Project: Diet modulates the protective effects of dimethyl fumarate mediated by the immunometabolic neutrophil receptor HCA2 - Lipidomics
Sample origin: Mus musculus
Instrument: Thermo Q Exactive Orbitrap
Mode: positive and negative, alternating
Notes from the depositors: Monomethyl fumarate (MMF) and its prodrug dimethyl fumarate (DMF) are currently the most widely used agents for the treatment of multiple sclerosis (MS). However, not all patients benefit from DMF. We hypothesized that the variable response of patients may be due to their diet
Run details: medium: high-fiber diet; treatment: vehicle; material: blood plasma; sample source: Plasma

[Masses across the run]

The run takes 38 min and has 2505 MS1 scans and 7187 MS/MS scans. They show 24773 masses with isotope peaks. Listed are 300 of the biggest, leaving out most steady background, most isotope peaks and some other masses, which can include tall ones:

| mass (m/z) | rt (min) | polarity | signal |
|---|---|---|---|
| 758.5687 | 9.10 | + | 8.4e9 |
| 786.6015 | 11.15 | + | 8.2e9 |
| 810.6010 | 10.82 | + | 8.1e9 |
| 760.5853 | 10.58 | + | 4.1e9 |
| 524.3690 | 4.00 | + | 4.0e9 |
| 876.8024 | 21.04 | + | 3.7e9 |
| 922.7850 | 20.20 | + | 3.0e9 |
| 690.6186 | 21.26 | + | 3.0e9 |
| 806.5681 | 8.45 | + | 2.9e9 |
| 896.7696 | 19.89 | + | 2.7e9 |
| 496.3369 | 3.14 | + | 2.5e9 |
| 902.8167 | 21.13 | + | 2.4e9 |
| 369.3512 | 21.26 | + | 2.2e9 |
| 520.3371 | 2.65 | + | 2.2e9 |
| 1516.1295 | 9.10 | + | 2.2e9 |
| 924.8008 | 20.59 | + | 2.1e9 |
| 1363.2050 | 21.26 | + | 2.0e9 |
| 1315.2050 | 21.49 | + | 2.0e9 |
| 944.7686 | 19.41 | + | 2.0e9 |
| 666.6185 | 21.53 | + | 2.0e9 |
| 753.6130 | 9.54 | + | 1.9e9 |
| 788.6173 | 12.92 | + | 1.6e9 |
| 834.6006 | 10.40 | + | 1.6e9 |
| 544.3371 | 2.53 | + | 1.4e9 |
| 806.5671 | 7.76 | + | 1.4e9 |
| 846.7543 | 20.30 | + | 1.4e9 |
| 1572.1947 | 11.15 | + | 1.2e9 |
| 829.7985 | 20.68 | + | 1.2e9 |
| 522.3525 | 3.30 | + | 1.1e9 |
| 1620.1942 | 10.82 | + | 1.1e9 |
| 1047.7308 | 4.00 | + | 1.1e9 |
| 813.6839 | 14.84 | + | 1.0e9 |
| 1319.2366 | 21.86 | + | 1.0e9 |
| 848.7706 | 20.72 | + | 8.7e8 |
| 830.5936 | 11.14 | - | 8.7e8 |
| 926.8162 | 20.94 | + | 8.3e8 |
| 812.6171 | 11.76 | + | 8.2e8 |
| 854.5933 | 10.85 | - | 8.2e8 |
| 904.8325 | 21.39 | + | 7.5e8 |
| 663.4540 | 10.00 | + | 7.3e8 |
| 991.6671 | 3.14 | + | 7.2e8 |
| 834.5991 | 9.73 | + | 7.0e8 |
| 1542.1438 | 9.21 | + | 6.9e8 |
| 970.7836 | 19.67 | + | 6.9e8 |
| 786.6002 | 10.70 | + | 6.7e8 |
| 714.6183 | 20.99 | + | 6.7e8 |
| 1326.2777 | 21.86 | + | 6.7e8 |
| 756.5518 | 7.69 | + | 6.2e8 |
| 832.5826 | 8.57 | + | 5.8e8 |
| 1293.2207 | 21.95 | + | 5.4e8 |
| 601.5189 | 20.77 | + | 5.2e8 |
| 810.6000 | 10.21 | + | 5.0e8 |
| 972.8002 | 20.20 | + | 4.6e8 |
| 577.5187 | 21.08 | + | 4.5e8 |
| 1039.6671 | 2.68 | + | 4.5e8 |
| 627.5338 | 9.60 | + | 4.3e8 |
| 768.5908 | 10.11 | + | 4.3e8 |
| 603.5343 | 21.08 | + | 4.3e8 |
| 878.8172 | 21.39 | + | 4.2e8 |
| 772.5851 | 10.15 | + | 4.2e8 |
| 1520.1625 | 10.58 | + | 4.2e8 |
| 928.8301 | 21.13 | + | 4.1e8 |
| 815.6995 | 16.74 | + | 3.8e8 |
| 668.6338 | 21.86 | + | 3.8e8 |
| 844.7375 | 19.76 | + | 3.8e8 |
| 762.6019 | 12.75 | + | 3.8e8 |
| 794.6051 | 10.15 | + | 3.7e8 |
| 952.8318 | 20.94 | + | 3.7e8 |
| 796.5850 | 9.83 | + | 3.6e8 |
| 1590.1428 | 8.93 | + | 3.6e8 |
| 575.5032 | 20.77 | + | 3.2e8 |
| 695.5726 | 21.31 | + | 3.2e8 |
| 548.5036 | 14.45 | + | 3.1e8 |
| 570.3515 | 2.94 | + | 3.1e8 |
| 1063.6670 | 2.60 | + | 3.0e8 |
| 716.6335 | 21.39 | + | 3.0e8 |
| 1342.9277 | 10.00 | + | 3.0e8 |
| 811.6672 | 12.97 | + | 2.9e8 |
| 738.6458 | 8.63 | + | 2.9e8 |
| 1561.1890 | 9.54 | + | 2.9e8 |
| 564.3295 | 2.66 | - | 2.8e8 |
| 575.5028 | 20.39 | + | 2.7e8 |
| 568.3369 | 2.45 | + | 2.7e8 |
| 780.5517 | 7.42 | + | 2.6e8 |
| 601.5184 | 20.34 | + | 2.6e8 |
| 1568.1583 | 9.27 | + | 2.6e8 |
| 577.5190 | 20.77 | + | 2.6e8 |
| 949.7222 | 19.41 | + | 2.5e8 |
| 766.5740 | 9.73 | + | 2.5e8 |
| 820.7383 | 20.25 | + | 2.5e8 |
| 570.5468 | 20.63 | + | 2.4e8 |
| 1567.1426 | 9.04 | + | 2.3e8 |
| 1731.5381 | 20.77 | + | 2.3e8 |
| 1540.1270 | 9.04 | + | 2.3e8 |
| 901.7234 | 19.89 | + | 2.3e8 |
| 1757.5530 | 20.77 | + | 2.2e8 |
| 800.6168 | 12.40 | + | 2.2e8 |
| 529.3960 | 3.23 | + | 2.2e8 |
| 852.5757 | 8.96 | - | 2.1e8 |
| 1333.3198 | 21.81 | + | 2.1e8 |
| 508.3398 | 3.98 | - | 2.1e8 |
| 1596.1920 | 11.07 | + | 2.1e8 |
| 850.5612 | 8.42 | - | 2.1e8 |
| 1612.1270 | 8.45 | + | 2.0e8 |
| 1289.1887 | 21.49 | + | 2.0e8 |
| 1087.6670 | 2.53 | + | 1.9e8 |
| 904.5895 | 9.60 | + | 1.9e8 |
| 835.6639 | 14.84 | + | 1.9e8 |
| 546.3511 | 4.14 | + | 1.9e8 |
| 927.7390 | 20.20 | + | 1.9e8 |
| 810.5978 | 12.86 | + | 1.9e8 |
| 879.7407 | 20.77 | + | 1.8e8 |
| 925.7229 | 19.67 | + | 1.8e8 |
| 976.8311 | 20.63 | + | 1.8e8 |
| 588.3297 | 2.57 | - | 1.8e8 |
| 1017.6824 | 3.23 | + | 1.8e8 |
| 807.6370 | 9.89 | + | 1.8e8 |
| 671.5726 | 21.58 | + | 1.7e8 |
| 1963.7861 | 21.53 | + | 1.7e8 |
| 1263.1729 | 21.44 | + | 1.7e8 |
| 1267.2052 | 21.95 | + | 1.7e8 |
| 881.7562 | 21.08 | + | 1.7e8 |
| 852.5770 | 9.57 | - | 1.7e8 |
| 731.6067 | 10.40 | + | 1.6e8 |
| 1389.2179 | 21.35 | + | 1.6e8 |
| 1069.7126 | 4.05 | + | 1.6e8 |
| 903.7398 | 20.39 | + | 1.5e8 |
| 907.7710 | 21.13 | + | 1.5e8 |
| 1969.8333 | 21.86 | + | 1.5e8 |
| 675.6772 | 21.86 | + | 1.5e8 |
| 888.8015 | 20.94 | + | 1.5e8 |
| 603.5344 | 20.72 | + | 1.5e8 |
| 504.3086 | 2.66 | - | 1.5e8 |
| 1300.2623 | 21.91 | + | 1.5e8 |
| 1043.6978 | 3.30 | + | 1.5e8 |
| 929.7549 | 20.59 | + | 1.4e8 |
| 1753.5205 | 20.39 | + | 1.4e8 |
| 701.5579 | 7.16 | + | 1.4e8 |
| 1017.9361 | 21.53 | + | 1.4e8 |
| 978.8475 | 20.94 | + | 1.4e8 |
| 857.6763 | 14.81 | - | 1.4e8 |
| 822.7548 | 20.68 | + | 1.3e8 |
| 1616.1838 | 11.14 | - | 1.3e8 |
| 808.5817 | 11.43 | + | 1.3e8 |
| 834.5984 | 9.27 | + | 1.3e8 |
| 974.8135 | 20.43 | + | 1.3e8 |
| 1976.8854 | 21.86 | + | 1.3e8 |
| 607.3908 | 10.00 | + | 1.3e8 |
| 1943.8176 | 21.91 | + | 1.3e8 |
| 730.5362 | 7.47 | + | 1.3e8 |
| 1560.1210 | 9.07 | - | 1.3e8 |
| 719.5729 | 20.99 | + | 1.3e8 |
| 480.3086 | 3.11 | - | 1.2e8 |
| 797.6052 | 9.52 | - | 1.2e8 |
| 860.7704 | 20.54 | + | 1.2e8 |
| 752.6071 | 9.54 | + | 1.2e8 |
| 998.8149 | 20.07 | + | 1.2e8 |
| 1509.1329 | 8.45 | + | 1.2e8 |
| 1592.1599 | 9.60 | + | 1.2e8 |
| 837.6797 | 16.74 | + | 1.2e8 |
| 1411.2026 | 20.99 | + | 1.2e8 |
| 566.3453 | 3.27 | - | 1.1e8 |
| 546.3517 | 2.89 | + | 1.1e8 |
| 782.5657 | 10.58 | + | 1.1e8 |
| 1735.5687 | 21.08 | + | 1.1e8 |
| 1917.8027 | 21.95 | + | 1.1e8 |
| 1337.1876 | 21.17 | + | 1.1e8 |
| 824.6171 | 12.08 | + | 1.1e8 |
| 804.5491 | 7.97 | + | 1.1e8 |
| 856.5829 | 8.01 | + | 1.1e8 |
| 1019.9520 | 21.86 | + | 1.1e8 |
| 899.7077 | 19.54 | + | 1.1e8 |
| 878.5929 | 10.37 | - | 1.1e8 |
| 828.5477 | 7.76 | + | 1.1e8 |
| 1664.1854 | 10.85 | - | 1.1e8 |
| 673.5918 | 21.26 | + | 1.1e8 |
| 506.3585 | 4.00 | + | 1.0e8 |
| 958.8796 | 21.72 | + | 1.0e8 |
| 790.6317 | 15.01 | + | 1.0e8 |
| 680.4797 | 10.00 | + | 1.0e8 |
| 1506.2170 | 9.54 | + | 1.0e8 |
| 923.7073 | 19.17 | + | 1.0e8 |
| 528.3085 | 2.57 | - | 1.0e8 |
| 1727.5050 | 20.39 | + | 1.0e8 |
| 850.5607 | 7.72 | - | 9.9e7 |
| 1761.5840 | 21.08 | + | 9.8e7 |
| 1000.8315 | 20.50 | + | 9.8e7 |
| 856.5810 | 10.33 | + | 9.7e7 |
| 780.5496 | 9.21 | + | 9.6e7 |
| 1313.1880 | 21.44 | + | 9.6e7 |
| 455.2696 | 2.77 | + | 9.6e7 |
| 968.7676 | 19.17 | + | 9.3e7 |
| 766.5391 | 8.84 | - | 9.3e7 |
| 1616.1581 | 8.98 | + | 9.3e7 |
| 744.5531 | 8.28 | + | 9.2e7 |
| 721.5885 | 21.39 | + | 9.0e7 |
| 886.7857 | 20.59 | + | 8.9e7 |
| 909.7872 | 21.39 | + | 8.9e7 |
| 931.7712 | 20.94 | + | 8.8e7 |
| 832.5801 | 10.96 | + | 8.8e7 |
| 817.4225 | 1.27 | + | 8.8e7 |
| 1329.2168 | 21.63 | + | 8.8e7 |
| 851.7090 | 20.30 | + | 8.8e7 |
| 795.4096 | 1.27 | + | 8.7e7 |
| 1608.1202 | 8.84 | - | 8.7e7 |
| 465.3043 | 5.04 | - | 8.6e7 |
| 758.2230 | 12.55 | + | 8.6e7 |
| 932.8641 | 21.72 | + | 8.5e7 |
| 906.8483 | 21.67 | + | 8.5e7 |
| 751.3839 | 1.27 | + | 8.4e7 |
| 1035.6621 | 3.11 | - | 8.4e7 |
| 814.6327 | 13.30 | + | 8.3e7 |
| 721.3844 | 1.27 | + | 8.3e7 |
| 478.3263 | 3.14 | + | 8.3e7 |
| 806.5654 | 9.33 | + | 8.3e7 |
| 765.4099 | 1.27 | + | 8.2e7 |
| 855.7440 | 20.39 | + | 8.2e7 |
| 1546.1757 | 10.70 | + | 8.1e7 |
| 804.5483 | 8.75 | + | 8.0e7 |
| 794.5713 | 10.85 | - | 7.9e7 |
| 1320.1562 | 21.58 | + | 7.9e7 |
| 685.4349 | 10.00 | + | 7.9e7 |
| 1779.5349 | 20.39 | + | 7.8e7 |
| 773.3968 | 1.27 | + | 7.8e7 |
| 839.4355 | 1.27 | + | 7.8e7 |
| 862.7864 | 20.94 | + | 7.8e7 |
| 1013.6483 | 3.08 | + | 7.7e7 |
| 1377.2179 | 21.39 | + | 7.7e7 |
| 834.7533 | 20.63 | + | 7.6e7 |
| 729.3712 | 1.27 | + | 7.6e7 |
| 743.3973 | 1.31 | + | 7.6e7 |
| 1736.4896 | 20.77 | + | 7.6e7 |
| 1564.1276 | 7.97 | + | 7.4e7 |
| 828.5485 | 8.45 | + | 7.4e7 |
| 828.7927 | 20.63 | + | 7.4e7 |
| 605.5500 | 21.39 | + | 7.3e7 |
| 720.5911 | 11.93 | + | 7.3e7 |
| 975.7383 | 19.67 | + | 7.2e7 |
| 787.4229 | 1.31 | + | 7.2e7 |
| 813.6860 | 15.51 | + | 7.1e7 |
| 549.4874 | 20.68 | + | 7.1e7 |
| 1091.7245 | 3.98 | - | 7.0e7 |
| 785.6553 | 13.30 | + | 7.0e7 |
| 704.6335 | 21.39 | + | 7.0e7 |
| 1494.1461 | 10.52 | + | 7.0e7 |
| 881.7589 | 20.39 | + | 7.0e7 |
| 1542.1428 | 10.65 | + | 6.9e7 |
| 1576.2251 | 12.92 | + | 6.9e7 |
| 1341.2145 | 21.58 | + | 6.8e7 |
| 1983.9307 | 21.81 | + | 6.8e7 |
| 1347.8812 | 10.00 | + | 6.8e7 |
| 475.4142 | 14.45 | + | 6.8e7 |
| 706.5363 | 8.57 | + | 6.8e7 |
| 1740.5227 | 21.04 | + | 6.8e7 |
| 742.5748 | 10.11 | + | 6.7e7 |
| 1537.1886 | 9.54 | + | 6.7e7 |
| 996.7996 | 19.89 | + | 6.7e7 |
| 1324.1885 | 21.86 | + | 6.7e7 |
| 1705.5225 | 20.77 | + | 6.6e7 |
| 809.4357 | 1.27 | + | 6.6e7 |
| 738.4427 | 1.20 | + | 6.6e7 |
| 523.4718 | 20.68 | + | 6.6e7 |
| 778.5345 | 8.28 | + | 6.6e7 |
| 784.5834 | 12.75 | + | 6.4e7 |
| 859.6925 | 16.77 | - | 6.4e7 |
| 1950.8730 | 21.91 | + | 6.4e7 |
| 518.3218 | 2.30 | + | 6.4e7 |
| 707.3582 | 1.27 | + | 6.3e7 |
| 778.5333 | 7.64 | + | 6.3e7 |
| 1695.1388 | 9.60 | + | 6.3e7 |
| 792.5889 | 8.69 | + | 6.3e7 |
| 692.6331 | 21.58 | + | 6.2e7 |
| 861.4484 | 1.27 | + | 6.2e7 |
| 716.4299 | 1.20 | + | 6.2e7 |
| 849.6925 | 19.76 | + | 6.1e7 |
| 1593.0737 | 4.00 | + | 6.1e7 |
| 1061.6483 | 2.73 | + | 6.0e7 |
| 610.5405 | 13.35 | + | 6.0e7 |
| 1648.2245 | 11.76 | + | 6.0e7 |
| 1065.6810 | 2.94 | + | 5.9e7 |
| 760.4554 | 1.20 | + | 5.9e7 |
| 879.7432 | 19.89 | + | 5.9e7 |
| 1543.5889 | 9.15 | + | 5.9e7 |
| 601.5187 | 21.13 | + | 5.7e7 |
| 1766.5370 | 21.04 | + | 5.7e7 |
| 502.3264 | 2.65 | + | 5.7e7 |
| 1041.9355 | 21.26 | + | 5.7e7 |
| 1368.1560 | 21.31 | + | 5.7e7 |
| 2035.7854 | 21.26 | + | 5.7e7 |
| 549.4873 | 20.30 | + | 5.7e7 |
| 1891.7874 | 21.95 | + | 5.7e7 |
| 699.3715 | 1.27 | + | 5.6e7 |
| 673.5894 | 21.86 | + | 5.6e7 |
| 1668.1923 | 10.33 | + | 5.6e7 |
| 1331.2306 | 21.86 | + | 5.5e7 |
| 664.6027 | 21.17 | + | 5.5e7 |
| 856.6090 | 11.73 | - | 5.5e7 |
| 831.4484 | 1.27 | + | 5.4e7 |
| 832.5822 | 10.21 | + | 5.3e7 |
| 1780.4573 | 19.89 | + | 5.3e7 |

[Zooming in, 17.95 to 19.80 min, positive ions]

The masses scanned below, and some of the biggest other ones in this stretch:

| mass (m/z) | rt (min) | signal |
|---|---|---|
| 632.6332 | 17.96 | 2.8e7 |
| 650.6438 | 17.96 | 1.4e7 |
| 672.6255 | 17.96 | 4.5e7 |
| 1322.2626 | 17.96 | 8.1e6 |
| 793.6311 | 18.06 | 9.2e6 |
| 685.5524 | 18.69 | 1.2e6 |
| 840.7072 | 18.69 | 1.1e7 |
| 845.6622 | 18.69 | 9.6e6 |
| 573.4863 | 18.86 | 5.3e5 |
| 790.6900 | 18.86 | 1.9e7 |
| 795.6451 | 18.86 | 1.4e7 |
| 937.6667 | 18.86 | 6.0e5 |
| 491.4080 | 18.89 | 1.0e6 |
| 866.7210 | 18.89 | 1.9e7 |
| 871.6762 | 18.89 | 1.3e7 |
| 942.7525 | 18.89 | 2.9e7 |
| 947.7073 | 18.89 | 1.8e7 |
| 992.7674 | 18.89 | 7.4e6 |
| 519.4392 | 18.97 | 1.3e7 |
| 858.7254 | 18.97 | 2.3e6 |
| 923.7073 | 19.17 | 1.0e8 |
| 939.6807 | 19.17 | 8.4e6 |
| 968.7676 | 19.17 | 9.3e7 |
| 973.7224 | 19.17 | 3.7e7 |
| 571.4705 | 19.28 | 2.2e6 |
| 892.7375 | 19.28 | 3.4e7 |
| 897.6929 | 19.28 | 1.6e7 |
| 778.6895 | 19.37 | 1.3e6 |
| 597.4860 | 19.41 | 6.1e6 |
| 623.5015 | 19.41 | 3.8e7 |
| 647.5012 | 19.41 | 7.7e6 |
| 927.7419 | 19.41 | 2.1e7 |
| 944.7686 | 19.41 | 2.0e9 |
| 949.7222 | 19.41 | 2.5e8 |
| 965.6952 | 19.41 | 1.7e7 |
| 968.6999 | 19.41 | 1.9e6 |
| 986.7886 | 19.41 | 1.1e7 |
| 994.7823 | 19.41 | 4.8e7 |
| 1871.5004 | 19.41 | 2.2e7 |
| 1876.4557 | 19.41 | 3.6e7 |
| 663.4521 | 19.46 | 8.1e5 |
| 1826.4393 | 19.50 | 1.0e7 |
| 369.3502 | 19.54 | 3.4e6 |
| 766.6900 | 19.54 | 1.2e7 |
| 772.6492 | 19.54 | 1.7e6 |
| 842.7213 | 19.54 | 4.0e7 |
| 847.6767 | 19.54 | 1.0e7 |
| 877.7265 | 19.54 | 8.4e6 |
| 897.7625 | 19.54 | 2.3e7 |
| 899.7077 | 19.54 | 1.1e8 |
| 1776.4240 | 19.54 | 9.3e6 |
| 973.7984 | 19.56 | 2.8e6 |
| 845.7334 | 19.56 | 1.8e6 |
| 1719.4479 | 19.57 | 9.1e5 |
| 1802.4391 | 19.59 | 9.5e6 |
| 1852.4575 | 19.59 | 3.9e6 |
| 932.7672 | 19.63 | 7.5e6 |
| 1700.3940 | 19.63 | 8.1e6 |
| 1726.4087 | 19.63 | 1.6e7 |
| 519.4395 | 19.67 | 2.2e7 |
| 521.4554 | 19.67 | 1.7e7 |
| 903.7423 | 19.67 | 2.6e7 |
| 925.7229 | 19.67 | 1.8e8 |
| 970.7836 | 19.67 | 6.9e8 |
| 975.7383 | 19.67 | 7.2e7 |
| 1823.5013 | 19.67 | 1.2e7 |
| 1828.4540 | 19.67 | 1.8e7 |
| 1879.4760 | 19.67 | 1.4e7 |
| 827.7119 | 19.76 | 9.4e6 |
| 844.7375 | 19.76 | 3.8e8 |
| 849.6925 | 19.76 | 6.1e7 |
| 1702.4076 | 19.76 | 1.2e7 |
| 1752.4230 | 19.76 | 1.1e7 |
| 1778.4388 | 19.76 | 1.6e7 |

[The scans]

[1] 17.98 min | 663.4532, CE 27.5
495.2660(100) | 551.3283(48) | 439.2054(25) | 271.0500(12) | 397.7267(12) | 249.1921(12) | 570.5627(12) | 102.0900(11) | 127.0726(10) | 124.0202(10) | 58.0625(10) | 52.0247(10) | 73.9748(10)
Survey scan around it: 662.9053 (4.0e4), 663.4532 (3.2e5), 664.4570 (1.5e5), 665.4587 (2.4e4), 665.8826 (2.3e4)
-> [M+H]+ of C42H63O4P; best candidate, uncertain: Tris(2,4-di-tert-butylphenyl)phosphate, CC(C)(C)c1ccc(OP(=O)(Oc2ccc(C(C)(C)C)cc2C(C)(C)C)Oc2ccc(C(C)(C)C)cc2C(C)(C)C)c(C(C)(C)C)c1. A better scan would help confirm this.
Ranked candidates for C42H63O4P [M+H]+:
- Tris(2,4-di-tert-butylphenyl)phosphate, CC(C)(C)c1ccc(OP(=O)(Oc2ccc(C(C)(C)C)cc2C(C)(C)C)Oc2ccc(C(C)(C)C)cc2C(C)(C)C)c(C(C)(C)C)c1, p=64%
- tris(3,5-ditert-butylphenyl) phosphate, CC(C)(C)c1cc(OP(=O)(Oc2cc(C(C)(C)C)cc(C(C)(C)C)c2)Oc2cc(C(C)(C)C)cc(C(C)(C)C)c2)cc(C(C)(C)C)c1, p=6%
- other, p=30%

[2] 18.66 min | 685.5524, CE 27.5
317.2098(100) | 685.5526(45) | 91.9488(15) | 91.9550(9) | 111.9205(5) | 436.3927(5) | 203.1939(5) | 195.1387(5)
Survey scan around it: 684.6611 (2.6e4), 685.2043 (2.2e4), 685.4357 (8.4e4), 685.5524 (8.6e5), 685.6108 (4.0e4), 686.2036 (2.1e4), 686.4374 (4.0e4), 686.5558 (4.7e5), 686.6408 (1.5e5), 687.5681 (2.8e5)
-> Formula candidates: C40H78O6P+, score 0.50. The first would be C40H77O6P as [M+H]+.

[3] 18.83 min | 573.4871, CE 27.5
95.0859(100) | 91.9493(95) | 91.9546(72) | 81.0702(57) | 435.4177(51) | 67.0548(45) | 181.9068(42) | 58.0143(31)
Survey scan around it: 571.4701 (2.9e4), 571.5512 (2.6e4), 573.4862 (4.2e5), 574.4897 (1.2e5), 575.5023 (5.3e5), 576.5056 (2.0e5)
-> Composition C35H66NaO4+; not identified further. Likely class: Glycerolipids. Another ion of the same compound would help confirm this.

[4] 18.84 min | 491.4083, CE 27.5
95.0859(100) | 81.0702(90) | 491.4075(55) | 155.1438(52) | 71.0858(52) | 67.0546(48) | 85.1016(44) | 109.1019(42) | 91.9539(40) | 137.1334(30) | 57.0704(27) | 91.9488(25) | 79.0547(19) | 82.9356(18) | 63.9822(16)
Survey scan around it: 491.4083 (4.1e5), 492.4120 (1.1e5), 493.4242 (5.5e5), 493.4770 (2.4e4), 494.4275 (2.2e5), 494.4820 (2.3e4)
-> Composition C31H55O4+; not identified further.

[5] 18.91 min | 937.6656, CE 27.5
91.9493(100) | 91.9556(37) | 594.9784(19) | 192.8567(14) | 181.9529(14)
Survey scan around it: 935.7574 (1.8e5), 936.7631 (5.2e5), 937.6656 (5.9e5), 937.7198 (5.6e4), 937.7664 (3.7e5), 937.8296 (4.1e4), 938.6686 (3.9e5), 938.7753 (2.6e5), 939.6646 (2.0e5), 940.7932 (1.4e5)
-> Ion formula probably C59H94KO6+. Another ion of the same compound would help confirm this. Some main peaks are unassigned, so the spectrum may be mixed.

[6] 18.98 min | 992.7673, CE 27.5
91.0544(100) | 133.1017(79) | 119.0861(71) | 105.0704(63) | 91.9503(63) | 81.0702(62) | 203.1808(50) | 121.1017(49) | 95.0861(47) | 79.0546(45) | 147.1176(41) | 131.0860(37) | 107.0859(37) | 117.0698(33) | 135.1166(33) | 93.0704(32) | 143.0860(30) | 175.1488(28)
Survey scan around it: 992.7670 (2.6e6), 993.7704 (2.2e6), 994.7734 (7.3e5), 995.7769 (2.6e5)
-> C65H102NO6+; most likely C65H98O6 as [M+NH4]+. No structure assigned. Likely class: Glycerolipids.

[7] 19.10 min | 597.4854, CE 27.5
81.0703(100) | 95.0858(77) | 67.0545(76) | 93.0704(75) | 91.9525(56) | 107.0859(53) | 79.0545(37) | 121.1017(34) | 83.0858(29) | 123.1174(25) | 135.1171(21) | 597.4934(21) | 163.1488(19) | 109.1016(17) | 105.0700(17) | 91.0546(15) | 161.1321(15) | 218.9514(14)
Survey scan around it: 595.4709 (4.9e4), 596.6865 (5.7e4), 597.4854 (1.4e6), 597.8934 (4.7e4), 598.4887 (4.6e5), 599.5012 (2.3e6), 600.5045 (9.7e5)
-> Formula candidates: C39H65O4+, score 0.21; C37H66NaO4+, score 0.15. Low-mass fragments fit 107.0859 C8H11+, 95.0858 C7H11+, 93.0704 C7H9+, 81.0703 C6H9+, 67.0545 C5H7+.

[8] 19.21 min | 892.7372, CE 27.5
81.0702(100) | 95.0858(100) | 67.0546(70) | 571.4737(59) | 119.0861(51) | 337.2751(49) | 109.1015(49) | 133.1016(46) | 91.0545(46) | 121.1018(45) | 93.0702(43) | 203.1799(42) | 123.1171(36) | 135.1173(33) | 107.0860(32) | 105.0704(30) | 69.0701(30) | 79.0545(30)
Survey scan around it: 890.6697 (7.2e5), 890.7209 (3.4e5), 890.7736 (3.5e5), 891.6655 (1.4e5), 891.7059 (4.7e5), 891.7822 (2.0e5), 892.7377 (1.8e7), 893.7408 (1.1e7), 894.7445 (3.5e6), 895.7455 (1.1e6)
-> Lipid: TG 54:8 (C57H94O6, [M+NH4]+).

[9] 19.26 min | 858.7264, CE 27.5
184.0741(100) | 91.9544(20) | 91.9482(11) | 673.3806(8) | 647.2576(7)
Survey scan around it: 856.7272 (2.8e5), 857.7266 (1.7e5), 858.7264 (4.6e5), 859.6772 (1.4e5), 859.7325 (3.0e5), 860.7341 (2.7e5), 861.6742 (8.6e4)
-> ether phosphatidylcholine; PC O-42:1; C50H100NO7P; [M+H]+. Only the total of carbons and double bonds is known.

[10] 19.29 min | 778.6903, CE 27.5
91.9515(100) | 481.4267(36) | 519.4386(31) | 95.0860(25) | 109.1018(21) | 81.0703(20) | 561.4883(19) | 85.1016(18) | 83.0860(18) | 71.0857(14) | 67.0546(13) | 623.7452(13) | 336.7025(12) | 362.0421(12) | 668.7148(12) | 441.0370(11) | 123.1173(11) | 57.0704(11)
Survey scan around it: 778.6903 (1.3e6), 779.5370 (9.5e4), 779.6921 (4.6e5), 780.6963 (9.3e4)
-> triacylglycerol; TG 45:2; C48H88O6; [M+NH4]+. Sum composition; the individual chains are not resolved.

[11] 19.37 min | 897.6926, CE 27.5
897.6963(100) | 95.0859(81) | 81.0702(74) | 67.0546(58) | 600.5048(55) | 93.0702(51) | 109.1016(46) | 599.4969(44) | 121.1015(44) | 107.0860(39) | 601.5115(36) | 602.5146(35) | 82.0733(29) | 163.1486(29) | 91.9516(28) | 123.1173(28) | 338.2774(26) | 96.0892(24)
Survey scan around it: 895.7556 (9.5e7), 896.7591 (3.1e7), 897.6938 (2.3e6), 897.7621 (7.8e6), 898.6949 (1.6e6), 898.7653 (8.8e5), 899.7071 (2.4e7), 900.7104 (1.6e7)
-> Appears at about the same time as scan 8, and together they fit one molecule, C57H94O6, as [M+NH4]+ there and [M+Na]+ here. The ion is then C57H94NaO6+.

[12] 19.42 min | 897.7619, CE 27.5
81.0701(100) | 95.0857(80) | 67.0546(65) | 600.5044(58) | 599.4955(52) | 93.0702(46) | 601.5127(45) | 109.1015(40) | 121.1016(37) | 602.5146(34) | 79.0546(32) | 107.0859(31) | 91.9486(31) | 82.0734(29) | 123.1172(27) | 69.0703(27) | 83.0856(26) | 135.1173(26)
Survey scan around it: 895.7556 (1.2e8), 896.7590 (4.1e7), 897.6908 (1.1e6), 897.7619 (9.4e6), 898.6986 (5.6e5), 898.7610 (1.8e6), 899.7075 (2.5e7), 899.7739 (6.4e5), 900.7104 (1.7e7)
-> Composition C56H101N2O6+; not identified further. Another ion of the same compound would help confirm this.

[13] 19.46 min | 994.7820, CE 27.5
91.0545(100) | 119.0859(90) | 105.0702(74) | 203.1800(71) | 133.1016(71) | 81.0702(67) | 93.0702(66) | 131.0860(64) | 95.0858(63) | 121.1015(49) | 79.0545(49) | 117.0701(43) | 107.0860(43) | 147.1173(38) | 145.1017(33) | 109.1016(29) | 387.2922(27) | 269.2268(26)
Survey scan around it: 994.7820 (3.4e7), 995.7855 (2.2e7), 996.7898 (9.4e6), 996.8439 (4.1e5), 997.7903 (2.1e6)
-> Composition C65H104NO6+; not identified further. Likely class: Glycerolipids.

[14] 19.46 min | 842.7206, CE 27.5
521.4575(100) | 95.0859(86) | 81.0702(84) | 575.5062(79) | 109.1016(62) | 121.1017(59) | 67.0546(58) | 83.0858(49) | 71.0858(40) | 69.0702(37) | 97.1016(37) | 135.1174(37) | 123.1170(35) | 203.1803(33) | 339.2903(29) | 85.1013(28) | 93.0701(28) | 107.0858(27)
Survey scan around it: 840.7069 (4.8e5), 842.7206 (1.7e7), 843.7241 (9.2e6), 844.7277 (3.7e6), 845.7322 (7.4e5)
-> Lipid: TG 50:5 (C53H92O6, [M+NH4]+). Only the total of carbons and double bonds is known.

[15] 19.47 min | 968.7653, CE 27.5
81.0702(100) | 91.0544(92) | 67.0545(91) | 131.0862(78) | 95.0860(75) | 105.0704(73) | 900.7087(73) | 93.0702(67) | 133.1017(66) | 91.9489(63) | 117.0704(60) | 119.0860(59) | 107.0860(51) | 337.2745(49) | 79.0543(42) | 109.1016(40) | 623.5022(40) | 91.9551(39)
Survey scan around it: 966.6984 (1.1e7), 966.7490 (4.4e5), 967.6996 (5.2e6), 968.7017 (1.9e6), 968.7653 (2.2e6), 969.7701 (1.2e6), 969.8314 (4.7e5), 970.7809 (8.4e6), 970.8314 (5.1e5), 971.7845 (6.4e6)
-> Composition C63H102NO6+; not identified further. Likely class: Glycerolipids.

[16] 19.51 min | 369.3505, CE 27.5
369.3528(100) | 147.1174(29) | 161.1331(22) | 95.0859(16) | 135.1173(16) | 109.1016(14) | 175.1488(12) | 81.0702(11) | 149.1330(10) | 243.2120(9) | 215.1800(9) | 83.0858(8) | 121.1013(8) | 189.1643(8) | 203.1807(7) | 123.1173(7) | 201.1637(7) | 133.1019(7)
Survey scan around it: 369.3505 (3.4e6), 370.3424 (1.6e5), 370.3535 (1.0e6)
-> Composition C27H45+; not identified further. Likely class: Steroids and steroid derivatives.

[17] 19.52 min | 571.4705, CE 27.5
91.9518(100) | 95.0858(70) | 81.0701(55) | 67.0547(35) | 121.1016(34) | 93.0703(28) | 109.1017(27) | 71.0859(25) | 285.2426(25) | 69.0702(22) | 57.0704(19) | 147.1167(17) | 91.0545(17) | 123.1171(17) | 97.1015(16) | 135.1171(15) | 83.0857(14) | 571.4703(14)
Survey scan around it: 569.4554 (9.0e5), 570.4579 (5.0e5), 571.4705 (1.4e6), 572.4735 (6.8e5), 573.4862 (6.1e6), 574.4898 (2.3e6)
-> Composition C37H63O4+; not identified further. Likely class: Glycerolipids.

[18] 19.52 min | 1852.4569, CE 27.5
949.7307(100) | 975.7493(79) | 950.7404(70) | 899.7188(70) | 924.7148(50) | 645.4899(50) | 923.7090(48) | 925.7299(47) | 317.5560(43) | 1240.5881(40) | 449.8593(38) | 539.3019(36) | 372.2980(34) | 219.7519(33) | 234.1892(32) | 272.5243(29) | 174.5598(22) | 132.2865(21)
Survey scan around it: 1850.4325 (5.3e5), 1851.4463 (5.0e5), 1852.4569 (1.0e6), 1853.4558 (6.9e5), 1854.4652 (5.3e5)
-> Ion formula probably C120H196NaO12+. Another ion of the same compound would help confirm this. Some main peaks are unassigned, so the spectrum may be mixed.

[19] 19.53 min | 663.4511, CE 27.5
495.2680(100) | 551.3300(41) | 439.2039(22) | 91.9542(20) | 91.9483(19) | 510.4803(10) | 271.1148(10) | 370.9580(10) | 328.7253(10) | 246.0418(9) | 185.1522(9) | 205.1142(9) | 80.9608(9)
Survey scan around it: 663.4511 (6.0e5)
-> Likely Tris(2,4-di-tert-butylphenyl)phosphate, CC(C)(C)c1ccc(OP(=O)(Oc2ccc(C(C)(C)C)cc2C(C)(C)C)Oc2ccc(C(C)(C)C)cc2C(C)(C)C)c(C(C)(C)C)c1 (C42H63O4P, [M+H]+). Likely class: Organic phosphoric acids and derivatives. A better scan would help confirm this.
Ranked candidates for C42H63O4P [M+H]+:
- Tris(2,4-di-tert-butylphenyl)phosphate, CC(C)(C)c1ccc(OP(=O)(Oc2ccc(C(C)(C)C)cc2C(C)(C)C)Oc2ccc(C(C)(C)C)cc2C(C)(C)C)c(C(C)(C)C)c1, p=79%
- tris(3,5-ditert-butylphenyl) phosphate, CC(C)(C)c1cc(OP(=O)(Oc2cc(C(C)(C)C)cc(C(C)(C)C)c2)Oc2cc(C(C)(C)C)cc(C(C)(C)C)c2)cc(C(C)(C)C)c1, p=3%
- other, p=18%

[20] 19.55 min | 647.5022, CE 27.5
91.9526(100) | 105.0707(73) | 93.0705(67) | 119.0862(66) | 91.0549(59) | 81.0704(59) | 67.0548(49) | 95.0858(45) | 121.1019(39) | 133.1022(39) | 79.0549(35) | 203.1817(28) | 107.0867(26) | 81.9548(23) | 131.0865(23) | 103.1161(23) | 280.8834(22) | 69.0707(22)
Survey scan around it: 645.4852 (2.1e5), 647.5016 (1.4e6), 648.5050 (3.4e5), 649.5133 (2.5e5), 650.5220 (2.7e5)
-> Ion formula probably C43H67O4+. A better scan would help confirm this.

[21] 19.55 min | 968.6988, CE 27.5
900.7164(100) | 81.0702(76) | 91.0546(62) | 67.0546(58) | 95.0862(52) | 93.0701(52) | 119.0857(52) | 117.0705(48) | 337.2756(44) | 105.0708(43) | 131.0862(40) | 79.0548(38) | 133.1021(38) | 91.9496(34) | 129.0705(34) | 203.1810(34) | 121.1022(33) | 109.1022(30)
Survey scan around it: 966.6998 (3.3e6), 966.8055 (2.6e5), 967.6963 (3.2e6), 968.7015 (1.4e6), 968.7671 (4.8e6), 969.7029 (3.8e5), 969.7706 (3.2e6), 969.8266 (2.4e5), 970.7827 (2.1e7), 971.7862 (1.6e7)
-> Low-mass fragments fit 95.0862 C7H11+, 93.0701 C7H9+, 91.0546 C7H7+, 81.0702 C6H9+, 67.0546 C5H7+. Commonly read as 91.0546 (benzyl or tropylium), though other structures fit. The spectrum may be mixed.

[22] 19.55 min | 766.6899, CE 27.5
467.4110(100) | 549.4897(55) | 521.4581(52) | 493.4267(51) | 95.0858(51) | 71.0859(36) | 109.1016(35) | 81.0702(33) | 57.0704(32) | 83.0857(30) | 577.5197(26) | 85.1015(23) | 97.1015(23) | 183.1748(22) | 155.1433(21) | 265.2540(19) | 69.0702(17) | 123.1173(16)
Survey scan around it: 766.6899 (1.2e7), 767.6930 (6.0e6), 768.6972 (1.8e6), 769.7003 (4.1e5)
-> [M+NH4]+ of TG 44:1, C47H88O6 (rule-based lipid annotation).

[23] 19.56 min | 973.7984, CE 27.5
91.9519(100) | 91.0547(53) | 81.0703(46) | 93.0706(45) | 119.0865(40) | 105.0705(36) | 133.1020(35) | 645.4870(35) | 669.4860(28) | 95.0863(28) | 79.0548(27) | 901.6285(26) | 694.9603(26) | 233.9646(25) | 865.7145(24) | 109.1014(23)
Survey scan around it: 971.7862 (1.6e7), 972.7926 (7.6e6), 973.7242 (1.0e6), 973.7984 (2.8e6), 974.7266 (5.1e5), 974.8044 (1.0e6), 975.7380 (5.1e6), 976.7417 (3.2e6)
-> Ion formula probably C62H105N2O6+. Another ion of the same compound would help confirm this.

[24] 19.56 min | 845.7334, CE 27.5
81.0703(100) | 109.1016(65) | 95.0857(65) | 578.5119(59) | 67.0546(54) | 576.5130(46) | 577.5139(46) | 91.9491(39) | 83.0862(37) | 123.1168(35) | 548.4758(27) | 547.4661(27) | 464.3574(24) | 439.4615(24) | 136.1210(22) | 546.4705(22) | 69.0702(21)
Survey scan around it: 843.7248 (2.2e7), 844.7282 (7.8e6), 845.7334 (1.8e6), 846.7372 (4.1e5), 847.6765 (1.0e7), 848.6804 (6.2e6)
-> Ion formula probably C52H97N2O6+. Another ion of the same compound would help confirm this.

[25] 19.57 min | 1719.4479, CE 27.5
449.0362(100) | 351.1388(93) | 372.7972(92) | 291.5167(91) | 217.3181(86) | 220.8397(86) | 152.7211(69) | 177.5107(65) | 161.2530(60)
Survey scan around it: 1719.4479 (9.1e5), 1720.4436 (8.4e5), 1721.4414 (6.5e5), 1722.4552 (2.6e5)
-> Ion formula probably C110H192NO12+. Another ion of the same compound would help confirm this. Some main peaks are unassigned, so the spectrum may be mixed.

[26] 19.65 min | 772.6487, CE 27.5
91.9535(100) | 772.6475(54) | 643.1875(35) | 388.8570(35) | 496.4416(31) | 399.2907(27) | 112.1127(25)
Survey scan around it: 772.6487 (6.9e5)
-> Ion formula probably C47H88NaO6+. The selected precursor is its M+1 isotope peak.

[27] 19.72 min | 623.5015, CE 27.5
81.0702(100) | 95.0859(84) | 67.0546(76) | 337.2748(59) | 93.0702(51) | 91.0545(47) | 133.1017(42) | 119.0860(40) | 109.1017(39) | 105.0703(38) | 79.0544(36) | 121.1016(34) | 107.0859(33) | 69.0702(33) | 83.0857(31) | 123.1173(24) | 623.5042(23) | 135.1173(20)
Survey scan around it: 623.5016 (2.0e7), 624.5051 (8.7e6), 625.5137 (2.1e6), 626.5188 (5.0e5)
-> Ion formula probably C41H67O4+.

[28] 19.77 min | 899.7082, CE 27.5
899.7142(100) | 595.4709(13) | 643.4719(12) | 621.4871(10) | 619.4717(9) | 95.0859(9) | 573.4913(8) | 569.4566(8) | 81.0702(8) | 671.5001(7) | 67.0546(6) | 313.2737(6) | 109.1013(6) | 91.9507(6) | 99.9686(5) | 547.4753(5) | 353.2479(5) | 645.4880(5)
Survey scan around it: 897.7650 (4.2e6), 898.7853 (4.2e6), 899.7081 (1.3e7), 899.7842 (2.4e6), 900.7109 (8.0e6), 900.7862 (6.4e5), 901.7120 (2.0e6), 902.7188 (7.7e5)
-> Ion formula probably C57H96NaO6+.

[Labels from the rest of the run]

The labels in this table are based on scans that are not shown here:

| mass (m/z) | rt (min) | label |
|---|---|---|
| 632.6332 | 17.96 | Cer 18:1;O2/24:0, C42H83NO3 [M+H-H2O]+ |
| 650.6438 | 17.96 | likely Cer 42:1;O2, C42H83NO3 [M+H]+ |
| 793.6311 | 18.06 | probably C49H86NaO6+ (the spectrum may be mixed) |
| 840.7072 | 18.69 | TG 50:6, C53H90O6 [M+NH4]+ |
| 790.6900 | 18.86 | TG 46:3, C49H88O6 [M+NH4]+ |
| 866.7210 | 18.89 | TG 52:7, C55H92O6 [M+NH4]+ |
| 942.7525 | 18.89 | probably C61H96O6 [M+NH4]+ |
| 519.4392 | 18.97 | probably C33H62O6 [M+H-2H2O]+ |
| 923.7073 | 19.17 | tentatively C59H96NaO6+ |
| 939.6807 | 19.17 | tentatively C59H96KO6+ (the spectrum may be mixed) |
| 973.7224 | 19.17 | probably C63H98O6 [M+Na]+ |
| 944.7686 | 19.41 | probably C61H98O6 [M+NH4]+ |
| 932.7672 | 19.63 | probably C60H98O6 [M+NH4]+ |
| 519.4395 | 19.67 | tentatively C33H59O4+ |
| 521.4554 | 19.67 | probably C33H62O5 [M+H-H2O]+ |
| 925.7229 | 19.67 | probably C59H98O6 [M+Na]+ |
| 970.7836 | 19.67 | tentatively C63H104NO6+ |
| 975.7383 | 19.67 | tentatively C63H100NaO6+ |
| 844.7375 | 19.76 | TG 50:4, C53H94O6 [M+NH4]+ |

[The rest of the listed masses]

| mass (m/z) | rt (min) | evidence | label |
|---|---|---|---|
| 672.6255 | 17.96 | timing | probably [M+Na]+ of the molecule that gives 650.6438 (likely Cer 42:1;O2) |
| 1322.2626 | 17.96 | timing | probably [2M+Na]+ of the molecule that gives 650.6438 (likely Cer 42:1;O2) |
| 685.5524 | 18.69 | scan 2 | unknown |
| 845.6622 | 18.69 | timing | probably [M+Na]+ of the molecule that gives 840.7072 (TG 50:6) |
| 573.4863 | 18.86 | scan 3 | probably C35H66NaO4+ |
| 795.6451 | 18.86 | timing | probably [M+Na]+ of the molecule that gives 790.6900 (TG 46:3) |
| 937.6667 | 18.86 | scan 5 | tentatively C59H94KO6+ (the spectrum may be mixed) |
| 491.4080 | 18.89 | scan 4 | C31H55O4+ |
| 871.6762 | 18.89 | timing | probably [M+Na]+ of the molecule that gives 866.7210 (TG 52:7) |
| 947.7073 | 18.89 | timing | probably [M+Na]+ of the molecule that gives 942.7525 (C61H96O6) |
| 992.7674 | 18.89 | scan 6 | probably C65H98O6 [M+NH4]+ |
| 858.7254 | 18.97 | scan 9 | PC O-42:1, C50H100NO7P [M+H]+ |
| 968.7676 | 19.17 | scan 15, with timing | probably [M+NH4]+ of the molecule that gives 973.7224 (C63H98O6) |
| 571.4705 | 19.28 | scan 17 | C37H63O4+ |
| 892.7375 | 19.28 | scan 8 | TG 54:8, C57H94O6 [M+NH4]+ |
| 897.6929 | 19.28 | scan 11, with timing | probably [M+Na]+ of the molecule that gives 892.7375 (TG 54:8) |
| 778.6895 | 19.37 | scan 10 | TG 45:2, C48H88O6 [M+NH4]+ |
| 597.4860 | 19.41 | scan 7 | unknown |
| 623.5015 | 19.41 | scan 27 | tentatively C41H67O4+ |
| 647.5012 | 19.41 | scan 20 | tentatively C43H67O4+ |
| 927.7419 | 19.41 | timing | probably [M+H]+ of the molecule that gives 944.7686 (C61H98O6) |
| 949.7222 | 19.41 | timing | probably [M+Na]+ of the molecule that gives 944.7686 (C61H98O6) |
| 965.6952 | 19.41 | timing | probably [M+K]+ of the molecule that gives 944.7686 (C61H98O6) |
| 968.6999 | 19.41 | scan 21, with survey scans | probably an isotope peak of 965.6952 |
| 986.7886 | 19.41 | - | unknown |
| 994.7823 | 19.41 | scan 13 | C65H104NO6+ |
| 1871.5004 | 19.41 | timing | probably [2M+NH4]+ of the molecule that gives 944.7686 (C61H98O6) |
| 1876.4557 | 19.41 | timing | probably [2M+Na]+ of the molecule that gives 944.7686 (C61H98O6) |
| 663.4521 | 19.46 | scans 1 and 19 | likely Tris(2,4-di-tert-butylphenyl)phosphate, C42H63O4P [M+H]+, usually a lab contaminant |
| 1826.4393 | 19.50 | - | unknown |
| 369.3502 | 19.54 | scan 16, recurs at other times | C27H45+ (perhaps background, or a peak's tail) |
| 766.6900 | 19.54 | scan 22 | TG 44:1, C47H88O6 [M+NH4]+ |
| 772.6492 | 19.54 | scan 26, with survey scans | probably an isotope peak of 771.6451 |
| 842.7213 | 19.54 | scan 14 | TG 50:5, C53H92O6 [M+NH4]+ |
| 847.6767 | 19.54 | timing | probably [M+Na]+ of the molecule that gives 842.7213 (TG 50:5) |
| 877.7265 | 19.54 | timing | probably [M+H]+ of the molecule that gives 899.7077 (tentatively C57H96O6) |
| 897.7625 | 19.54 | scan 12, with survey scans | probably an isotope peak of 894.7530, and not the ion that its scan alone suggests |
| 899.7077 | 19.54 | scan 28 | tentatively C57H96NaO6+, which with 877.7265 and 1776.4240 fits [M+Na]+ of C57H96O6 |
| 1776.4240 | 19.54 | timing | probably [2M+Na]+ of the molecule that gives 899.7077 (tentatively C57H96O6) |
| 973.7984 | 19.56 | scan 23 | tentatively C62H105N2O6+ |
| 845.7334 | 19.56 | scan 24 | tentatively C52H97N2O6+ |
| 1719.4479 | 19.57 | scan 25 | tentatively C110H192NO12+ (the spectrum may be mixed) |
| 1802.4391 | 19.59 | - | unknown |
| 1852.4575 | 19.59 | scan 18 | tentatively C120H196NaO12+ (the spectrum may be mixed) |
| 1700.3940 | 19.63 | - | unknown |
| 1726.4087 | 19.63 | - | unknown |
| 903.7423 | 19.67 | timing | probably [M+H]+ of the molecule that gives 925.7229 (C59H98O6) |
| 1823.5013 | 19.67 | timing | probably [2M+NH4]+ of the molecule that gives 925.7229 (C59H98O6) |
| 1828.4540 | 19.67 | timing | probably [2M+Na]+ of the molecule that gives 925.7229 (C59H98O6) |
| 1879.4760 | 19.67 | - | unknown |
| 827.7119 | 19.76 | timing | probably [M+H]+ of the molecule that gives 844.7375 (TG 50:4) |
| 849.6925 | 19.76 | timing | probably [M+Na]+ of the molecule that gives 844.7375 (TG 50:4) |
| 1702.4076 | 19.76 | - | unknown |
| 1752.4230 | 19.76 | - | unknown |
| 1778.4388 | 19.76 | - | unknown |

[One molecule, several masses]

- At 17.96 min, 3 masses probably come from one molecule, likely Cer 42:1;O2 (C42H83NO3): 650.6438 [M+H]+, 672.6255 [M+Na]+ and 1322.2626 [2M+Na]+.
- At 18.69 min, 2 masses probably come from one molecule, TG 50:6 (C53H90O6): 840.7072 [M+NH4]+ and 845.6622 [M+Na]+.
- At 18.86 min, 2 masses probably come from one molecule, TG 46:3 (C49H88O6): 790.6900 [M+NH4]+ and 795.6451 [M+Na]+.
- At 18.89 min, 2 masses probably come from one molecule, TG 52:7 (C55H92O6): 866.7210 [M+NH4]+ and 871.6762 [M+Na]+.
- At 18.89 min, 2 masses probably come from one molecule, C61H96O6: 942.7525 [M+NH4]+ and 947.7073 [M+Na]+.
- At 19.17 min, 2 masses probably come from one molecule, C63H98O6: 973.7224 [M+Na]+ and 968.7676 [M+NH4]+.
- At 19.28 min, 2 masses probably come from one molecule, TG 54:8 (C57H94O6): 892.7375 [M+NH4]+ and 897.6929 [M+Na]+.
- At 19.41 min, 6 masses probably come from one molecule, C61H98O6: 944.7686 [M+NH4]+, 927.7419 [M+H]+, 949.7222 [M+Na]+, 965.6952 [M+K]+, 1876.4557 [2M+Na]+ and 1871.5004 [2M+NH4]+.
- At 19.54 min, 2 masses probably come from one molecule, TG 50:5 (C53H92O6): 842.7213 [M+NH4]+ and 847.6767 [M+Na]+.
- At 19.54 min, 3 masses probably come from one molecule, C57H96O6: 899.7077 [M+Na]+, 877.7265 [M+H]+ and 1776.4240 [2M+Na]+.
- At 19.67 min, 4 masses probably come from one molecule, C59H98O6: 925.7229 [M+Na]+, 903.7423 [M+H]+, 1828.4540 [2M+Na]+ and 1823.5013 [2M+NH4]+.
- At 19.76 min, 3 masses probably come from one molecule, TG 50:4 (C53H94O6): 844.7375 [M+NH4]+, 827.7119 [M+H]+ and 849.6925 [M+Na]+.